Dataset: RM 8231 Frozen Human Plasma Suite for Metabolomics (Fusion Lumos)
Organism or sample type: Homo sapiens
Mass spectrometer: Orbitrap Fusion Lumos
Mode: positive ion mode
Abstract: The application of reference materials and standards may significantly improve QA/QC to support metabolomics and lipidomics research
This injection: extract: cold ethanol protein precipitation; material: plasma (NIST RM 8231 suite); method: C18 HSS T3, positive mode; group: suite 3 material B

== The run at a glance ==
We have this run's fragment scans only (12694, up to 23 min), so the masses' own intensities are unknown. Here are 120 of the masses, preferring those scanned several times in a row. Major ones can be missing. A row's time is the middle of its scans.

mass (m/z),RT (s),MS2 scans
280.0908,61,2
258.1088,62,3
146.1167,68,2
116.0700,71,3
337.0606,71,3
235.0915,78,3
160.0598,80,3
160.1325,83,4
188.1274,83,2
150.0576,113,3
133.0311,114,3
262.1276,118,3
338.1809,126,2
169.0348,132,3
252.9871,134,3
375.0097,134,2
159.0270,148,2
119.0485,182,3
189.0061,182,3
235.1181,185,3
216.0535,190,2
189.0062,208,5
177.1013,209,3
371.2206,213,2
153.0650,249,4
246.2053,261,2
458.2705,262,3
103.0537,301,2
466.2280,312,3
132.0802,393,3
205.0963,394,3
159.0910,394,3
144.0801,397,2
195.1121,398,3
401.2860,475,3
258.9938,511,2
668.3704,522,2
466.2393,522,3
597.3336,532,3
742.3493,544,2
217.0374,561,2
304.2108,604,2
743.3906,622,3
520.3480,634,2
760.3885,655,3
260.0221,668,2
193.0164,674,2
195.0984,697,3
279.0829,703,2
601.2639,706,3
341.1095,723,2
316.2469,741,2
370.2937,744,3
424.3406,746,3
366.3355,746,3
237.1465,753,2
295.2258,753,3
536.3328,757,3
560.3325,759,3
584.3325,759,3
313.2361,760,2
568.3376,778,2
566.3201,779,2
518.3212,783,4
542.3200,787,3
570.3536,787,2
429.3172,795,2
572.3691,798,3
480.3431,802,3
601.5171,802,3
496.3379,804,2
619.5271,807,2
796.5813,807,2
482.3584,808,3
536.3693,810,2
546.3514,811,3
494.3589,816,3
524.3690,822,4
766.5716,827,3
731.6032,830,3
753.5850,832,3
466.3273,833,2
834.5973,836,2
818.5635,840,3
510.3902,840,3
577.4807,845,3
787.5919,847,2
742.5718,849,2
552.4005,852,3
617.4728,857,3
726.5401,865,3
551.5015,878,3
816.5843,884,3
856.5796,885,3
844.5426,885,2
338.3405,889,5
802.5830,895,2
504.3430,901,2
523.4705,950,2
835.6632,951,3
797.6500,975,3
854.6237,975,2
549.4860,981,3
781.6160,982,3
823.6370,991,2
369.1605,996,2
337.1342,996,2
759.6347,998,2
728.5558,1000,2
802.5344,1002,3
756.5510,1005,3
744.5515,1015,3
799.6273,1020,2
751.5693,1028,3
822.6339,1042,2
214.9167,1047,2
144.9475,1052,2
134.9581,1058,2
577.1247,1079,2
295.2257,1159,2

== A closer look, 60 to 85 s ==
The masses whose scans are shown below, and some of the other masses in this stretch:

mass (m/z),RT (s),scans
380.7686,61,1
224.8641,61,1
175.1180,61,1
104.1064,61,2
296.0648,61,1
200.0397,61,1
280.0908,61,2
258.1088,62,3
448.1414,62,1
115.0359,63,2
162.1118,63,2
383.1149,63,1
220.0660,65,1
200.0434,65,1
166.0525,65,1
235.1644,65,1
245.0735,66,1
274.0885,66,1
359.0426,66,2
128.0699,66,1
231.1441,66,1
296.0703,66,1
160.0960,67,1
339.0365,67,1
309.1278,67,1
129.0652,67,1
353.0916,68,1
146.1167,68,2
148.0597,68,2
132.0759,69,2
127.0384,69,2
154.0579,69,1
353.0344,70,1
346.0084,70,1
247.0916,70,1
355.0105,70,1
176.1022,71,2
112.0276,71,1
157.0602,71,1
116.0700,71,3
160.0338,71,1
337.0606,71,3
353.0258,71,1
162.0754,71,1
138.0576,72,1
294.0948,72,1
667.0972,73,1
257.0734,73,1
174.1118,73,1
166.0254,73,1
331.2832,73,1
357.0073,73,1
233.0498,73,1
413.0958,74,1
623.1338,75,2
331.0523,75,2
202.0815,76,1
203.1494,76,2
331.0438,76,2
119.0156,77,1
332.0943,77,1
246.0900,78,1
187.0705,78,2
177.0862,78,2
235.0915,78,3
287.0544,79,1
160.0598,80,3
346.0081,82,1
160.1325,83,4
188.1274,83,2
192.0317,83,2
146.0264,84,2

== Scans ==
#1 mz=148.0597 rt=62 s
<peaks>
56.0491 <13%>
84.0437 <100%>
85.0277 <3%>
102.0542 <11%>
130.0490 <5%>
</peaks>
Assigned ions: 84.0437 C4H6NO+, 56.0491 C3H6N+. [M+H]+ of glutamic acid (C5H9NO4); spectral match. NC(CCC(=O)O)C(=O)O

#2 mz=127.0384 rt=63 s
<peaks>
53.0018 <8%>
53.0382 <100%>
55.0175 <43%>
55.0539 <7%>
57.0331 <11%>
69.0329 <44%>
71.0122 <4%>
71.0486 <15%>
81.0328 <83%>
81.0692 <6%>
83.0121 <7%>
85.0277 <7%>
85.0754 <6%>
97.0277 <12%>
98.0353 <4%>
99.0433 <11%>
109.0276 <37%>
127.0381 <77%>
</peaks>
Assigned ions: 81.0328 C5H5O+, 69.0329 C4H5O+, 53.0382 C4H5+. Ion formula C6H7O3+; adduct and structure open. Estimated probability 1.00.

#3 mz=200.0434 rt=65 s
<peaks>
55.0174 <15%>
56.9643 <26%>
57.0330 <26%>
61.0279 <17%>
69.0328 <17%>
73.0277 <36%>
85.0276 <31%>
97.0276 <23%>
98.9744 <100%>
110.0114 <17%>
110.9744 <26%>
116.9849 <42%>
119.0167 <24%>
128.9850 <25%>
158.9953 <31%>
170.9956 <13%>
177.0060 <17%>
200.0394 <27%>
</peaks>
Probably not a sample metabolite as such: calcium adduct ion, CaC4H13N2O3Na+. Estimated probability 0.63.

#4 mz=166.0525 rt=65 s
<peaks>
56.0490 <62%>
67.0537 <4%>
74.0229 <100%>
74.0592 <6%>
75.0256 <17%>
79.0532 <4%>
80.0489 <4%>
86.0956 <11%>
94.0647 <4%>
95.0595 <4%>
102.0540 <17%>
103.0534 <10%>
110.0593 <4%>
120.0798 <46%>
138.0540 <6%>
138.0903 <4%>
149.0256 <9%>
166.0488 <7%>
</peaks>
Precursor loses SO3 to 86.0956. Fragment formulas: 102.0540 C4H8NO2+, 74.0229 C2H4NO2+, 56.0490 C3H6N+. [M+H]+ of C5H11NO3S, probably Methionine sulfoxide, C[S+]([O-])CCC(N)C(=O)O. Estimated probability 0.85. Likely class: Carboxylic acids and derivatives.
Candidates for C5H11NO3S [M+H]+, with the chance of each: Methionine sulfoxide, C[S+]([O-])CCC(N)C(=O)O (0.85); other (0.15)

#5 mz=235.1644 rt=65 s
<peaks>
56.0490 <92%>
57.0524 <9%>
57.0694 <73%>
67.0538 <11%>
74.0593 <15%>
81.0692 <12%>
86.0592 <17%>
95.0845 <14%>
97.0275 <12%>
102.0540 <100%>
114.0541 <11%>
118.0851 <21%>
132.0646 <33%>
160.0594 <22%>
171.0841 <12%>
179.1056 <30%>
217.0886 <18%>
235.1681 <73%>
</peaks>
By mass alone: 132.0646 C5H10NO3+, 118.0851 C5H12NO2+, 102.0540 C4H8NO2+, 57.0694 C4H9+, 56.0490 C3H6N+. Candidate ion formulas, none certain: C10H23N2O4+, score 0.28. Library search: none.

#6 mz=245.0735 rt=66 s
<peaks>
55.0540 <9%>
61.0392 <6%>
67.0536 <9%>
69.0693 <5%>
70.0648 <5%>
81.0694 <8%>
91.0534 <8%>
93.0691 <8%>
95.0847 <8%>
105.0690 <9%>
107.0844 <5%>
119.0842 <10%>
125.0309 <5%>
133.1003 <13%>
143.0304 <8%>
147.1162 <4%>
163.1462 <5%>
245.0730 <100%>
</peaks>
Tentative composition C7H14N2NaO6+. This ion alone may not settle the call. Estimated probability 0.83.

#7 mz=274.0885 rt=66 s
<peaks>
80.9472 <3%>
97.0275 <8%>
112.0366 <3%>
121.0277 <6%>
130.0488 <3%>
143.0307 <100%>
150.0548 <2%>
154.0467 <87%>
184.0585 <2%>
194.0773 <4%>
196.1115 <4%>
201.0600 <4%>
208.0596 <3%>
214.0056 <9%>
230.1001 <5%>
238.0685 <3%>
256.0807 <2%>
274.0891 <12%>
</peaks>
Fragment formulas: 154.0467 C5H9NNaO3+, 143.0307 C4H8NaO4+, 121.0277 C7H5O2+, 97.0275 C5H5O2+. [M+Na]+ of C9H17NO7, probably CC(NC(C=O)C(O)C(O)C(O)CO)C(=O)O. Estimated probability 0.80.
Candidates for C9H17NO7 [M+Na]+, with the chance of each: CC(NC(C=O)C(O)C(O)C(O)CO)C(=O)O (0.80); CC(NC1C(O)OC(CO)C(O)C1O)C(=O)O (in silico) (0.03); other (0.17)

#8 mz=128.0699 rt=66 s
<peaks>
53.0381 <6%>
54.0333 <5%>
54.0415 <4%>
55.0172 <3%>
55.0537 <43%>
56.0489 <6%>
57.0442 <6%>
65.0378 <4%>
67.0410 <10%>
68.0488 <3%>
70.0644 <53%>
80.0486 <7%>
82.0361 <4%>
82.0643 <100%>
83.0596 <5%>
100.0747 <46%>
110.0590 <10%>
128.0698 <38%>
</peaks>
Ion formula C6H10NO2+; adduct and structure open. Estimated probability 0.99.

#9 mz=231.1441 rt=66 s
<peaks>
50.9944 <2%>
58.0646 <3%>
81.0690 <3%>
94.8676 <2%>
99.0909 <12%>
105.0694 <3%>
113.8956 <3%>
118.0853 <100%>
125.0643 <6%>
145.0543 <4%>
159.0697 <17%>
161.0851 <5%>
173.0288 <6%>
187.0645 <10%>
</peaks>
By mass alone: 118.0853 C5H12NO2+, 99.0909 C5H11N2+. Candidate ion formulas, none certain: C9H19N4O3+, score 0.27. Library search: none.

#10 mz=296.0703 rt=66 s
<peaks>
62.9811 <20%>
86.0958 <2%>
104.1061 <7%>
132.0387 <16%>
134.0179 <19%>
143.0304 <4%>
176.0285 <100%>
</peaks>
Comes out with scan 7, and together they fit one molecule, C9H17NO7, as [M+Na]+ there and [M+2Na-H]+ here. From this scan alone: Precursor loses C6H10O5 to 134.0179. Candidate ion formulas, none certain: C10H19NO5PS+, score 0.21. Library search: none.

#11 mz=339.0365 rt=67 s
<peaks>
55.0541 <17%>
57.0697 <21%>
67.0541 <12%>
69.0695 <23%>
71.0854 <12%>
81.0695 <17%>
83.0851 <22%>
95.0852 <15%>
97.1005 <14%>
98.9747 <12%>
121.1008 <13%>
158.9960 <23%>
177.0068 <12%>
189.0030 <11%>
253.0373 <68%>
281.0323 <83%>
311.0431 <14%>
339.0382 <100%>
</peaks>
By mass alone: 83.0851 C6H11+, 81.0695 C6H9+, 69.0695 C5H9+, 57.0697 C4H9+, 55.0541 C4H7+. No confident formula. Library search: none.

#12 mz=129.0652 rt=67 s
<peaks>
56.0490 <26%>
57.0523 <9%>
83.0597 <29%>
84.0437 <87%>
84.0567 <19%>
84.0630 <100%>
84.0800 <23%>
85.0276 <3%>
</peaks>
Precursor loses CH3NO to 84.0437, CH2O2 to 83.0597. Assigned product ions: 84.0437 C4H6NO+, 83.0597 C4H7N2+, 56.0490 C3H6N+. Ion formula C5H9N2O2+; adduct and structure open. Estimated probability 1.00.

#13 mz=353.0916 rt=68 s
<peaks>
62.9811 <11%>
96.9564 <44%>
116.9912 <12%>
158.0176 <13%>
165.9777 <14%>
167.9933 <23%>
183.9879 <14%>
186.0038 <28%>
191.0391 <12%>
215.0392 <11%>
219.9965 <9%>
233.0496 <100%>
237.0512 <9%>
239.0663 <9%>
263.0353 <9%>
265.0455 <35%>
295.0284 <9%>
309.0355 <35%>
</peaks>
Probably not a sample metabolite as such: calcium adduct ion, CaC12H25O7S+. Estimated probability 0.65.

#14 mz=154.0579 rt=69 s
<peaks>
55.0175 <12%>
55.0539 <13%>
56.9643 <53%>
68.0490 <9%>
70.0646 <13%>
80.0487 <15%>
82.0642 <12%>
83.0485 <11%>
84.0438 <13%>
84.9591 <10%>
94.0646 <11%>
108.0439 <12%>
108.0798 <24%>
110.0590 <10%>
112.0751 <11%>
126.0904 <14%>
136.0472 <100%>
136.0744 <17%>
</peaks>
Precursor loses H2O to 136.0472. Ion formula C4H9N3NaO2+; adduct and structure open. A better scan would help confirm this.

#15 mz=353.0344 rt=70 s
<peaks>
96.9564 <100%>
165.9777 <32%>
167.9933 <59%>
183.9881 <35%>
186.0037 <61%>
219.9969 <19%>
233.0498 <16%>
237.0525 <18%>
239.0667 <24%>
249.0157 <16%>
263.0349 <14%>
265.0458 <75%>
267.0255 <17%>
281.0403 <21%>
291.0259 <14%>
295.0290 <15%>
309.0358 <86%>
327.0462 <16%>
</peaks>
Reads as metal adduct ion. Estimated probability 0.65.

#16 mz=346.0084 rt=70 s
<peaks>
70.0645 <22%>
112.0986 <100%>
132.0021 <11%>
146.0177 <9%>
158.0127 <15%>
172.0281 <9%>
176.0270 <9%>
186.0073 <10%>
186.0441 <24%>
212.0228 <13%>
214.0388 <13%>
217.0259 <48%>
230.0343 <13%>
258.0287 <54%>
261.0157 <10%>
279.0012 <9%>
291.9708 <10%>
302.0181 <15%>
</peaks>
Reads as metal adduct ion. Estimated probability 0.73.

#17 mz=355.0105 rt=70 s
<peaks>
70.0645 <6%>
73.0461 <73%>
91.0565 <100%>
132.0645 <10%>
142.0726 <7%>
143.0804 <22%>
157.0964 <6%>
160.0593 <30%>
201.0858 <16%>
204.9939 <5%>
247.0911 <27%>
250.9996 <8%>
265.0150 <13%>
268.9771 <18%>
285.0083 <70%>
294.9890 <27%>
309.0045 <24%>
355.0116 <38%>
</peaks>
Precursor loses CH2O2 to 309.0045, C2H4O2 to 294.9890. By mass alone: 143.0804 C6H11N2O2+, 132.0645 C5H10NO3+, 70.0645 C4H8N+. No confident formula. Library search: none.

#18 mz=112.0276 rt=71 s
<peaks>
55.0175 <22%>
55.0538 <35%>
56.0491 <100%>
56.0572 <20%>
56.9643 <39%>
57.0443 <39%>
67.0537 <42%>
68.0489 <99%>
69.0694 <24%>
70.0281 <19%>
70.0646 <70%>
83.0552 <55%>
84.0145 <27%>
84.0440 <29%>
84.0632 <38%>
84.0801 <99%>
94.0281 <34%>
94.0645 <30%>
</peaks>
By mass alone: 70.0281 C3H4NO+, 55.0175 C3H3O+. No confident formula. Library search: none.

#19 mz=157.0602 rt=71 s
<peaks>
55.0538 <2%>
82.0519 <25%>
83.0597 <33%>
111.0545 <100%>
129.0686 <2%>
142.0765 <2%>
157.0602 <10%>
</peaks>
Precursor loses CH2O2 to 111.0545, C2H2O3 to 83.0597. Peaks explained: 111.0545 C5H7N2O+, 83.0597 C4H7N2+. [M+H]+ of C6H8N2O3, probably O=C(O)C(O)Cc1c[nH]cn1. Estimated probability 0.81.
Candidates for C6H8N2O3 [M+H]+, with the chance of each: O=C(O)C(O)Cc1c[nH]cn1 (0.81); other (0.19)

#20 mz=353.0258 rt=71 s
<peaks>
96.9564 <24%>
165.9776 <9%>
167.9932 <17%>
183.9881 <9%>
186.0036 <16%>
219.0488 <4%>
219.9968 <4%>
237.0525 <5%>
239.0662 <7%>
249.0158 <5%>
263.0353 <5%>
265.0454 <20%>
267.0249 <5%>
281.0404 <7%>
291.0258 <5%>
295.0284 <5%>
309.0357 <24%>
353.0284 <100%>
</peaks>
Probably not a sample metabolite as such: calcium adduct ion, CaC13H12N3O5Na+. Estimated probability 0.70.

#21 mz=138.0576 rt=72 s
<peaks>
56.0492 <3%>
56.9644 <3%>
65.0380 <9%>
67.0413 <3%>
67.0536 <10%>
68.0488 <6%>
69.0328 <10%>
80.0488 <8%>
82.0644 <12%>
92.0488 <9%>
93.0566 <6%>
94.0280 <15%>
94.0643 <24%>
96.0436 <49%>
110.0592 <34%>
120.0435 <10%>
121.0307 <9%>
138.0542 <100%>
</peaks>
Precursor loses NH3 to 121.0307. No confident formula. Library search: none.

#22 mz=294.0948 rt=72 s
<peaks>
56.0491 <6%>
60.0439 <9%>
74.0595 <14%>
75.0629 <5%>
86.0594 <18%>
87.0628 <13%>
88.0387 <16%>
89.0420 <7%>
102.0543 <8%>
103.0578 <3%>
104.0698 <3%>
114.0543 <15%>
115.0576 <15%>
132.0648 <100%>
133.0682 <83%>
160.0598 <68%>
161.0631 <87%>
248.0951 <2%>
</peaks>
By mass alone: 160.0598 C6H10NO4+, 132.0648 C5H10NO3+, 114.0543 C5H8NO2+, 88.0387 C3H6NO2+, 86.0594 C4H8NO+. No confident formula. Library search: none.

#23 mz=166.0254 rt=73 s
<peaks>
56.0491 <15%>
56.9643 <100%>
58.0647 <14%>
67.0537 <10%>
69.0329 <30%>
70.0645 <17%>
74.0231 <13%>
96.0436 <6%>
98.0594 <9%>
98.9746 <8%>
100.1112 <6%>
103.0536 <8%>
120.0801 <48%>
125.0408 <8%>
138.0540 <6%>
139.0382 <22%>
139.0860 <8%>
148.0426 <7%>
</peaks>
By mass alone: 74.0231 C2H4NO2+, 70.0645 C4H8N+, 69.0329 C4H5O+, 58.0647 C3H8N+, 56.0491 C3H6N+. No confident formula. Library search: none.

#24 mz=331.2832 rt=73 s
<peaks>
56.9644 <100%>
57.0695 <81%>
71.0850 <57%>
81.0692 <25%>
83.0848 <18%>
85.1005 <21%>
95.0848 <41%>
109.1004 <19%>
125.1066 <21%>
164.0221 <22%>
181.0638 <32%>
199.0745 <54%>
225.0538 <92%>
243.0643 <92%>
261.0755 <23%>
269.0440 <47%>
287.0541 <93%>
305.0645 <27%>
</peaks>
Assigned product ions: 109.1004 C8H13+, 95.0848 C7H11+, 85.1005 C6H13+, 81.0692 C6H9+, 71.0850 C5H11+, 57.0695 C4H9+. Ion formula C19H39O4+; adduct and structure open. Some main peaks are unassigned, so the spectrum may be mixed.

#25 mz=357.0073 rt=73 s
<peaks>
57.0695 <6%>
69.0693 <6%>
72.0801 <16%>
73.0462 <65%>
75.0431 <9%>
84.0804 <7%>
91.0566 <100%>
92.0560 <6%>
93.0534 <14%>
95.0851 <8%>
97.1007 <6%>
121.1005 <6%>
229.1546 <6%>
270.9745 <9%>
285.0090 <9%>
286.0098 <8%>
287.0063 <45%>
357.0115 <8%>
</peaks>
By mass alone: 95.0851 C7H11+, 84.0804 C5H10N+, 75.0431 C3H7O2+, 72.0801 C4H10N+, 57.0695 C4H9+. No confident formula. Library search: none.

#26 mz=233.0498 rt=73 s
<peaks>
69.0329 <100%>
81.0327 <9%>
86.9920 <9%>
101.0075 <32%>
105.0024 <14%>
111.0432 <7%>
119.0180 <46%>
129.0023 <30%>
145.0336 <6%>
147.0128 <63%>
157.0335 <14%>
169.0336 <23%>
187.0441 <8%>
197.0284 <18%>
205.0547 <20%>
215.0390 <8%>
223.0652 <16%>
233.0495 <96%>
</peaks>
Precursor loses CO to 205.0547, 2 H2O to 197.0284, CH2O2 + H2O to 169.0336, C5H8O4 to 101.0075. No confident formula. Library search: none.

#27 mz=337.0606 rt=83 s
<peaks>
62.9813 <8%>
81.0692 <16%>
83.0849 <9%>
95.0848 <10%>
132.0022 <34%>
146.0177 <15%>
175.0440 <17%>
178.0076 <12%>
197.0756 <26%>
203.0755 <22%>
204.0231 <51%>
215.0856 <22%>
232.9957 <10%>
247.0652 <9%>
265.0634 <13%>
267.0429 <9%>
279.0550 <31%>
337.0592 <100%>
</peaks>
Assigned ions: 279.0550 C14H12N2NaOS+, 267.0429 C14H12NaO2S+, 265.0634 C15H14NaOS+, 81.0692 C6H9+. Tentatively Valdecoxib, Cc1onc(-c2ccccc2)c1-c1ccc(S(N)(=O)=O)cc1 (C16H14N2O3S, [M+Na]+). Estimated probability 0.56.

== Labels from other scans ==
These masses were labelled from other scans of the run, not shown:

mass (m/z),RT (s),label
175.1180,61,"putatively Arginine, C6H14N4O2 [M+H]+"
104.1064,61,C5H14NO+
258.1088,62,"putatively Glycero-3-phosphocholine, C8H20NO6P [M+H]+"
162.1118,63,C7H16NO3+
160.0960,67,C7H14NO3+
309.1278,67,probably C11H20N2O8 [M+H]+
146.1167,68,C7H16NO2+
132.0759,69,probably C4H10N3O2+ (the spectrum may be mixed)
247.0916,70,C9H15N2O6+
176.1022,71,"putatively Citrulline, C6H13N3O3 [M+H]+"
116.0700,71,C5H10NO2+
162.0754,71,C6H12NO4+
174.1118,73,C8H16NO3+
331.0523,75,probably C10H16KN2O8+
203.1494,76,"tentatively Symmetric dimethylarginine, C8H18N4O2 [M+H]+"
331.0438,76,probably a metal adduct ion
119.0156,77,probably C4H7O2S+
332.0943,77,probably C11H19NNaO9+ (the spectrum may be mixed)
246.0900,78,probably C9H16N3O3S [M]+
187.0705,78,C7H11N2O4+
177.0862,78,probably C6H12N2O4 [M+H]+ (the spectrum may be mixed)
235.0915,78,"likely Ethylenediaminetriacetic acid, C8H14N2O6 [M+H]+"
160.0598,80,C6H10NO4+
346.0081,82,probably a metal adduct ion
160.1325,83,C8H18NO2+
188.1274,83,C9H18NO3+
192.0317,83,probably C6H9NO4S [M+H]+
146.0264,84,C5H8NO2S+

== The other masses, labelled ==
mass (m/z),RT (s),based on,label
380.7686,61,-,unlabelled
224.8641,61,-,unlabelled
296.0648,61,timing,probably [M+K]+ of the molecule that gives 258.1088 (putatively Glycero-3-phosphocholine)
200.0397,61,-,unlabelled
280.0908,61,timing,probably [M+Na]+ of the molecule that gives 258.1088 (putatively Glycero-3-phosphocholine)
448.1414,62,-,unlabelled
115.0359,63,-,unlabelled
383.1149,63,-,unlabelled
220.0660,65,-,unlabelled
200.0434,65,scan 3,probably a calcium adduct ion
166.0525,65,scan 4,"likely Methionine sulfoxide, C5H11NO3S [M+H]+"
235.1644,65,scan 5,unlabelled
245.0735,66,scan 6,tentatively C7H14N2NaO6+
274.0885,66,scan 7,"likely CC(NC(C=O)C(O)C(O)C(O)CO)C(=O)O, C9H17NO7 [M+Na]+"
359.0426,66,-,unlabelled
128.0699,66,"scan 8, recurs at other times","C6H10NO2+ (perhaps background, or a peak's tail)"
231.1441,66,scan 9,unlabelled
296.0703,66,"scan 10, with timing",probably [M+2Na-H]+ of the molecule that gives 274.0885 (likely CC(NC(C=O)C(O)C(O)C(O)CO)C(=O)O)
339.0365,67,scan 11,unlabelled
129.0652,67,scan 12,C5H9N2O2+
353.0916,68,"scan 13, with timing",probably [M+2Na-H]+ of the molecule that gives 309.1278 (C11H20N2O8)
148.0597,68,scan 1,"putatively glutamic acid, C5H9NO4 [M+H]+"
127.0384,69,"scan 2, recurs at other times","C6H7O3+ (perhaps background, or a peak's tail)"
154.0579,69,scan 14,probably C4H9N3NaO2+
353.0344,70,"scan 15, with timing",probably [M+K]+ of the molecule that gives 337.0606 (tentatively Valdecoxib)
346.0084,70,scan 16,probably a metal adduct ion
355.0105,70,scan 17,unlabelled
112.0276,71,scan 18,unlabelled
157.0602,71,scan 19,"likely O=C(O)C(O)Cc1c[nH]cn1, C6H8N2O3 [M+H]+"
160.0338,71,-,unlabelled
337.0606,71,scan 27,"tentatively Valdecoxib, C16H14N2O3S [M+Na]+"
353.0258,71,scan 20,probably a calcium adduct ion
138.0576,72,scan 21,unlabelled
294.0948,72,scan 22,unlabelled
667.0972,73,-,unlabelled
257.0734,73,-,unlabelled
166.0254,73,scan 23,unlabelled
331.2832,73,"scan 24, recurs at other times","probably C19H39O4+ (the spectrum may be mixed) (perhaps background, or a peak's tail)"
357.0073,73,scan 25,unlabelled
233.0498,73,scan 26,unlabelled
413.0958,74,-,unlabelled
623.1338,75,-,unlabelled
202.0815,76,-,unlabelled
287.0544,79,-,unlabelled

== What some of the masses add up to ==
- At 62 s, 3 masses probably come from one molecule, putatively Glycero-3-phosphocholine (C8H20NO6P): 258.1088 [M+H]+, 280.0908 [M+Na]+ and 296.0648 [M+K]+.
- At 66 s, 2 masses probably come from one molecule, likely CC(NC(C=O)C(O)C(O)C(O)CO)C(=O)O (C9H17NO7): 274.0885 [M+Na]+ and 296.0703 [M+2Na-H]+.
- At 67 s, 2 masses probably come from one molecule, C11H20N2O8: 309.1278 [M+H]+ and 353.0916 [M+2Na-H]+.
- At 71 s, 2 masses probably come from one molecule, tentatively Valdecoxib (C16H14N2O3S): 337.0606 [M+Na]+ and 353.0344 [M+K]+.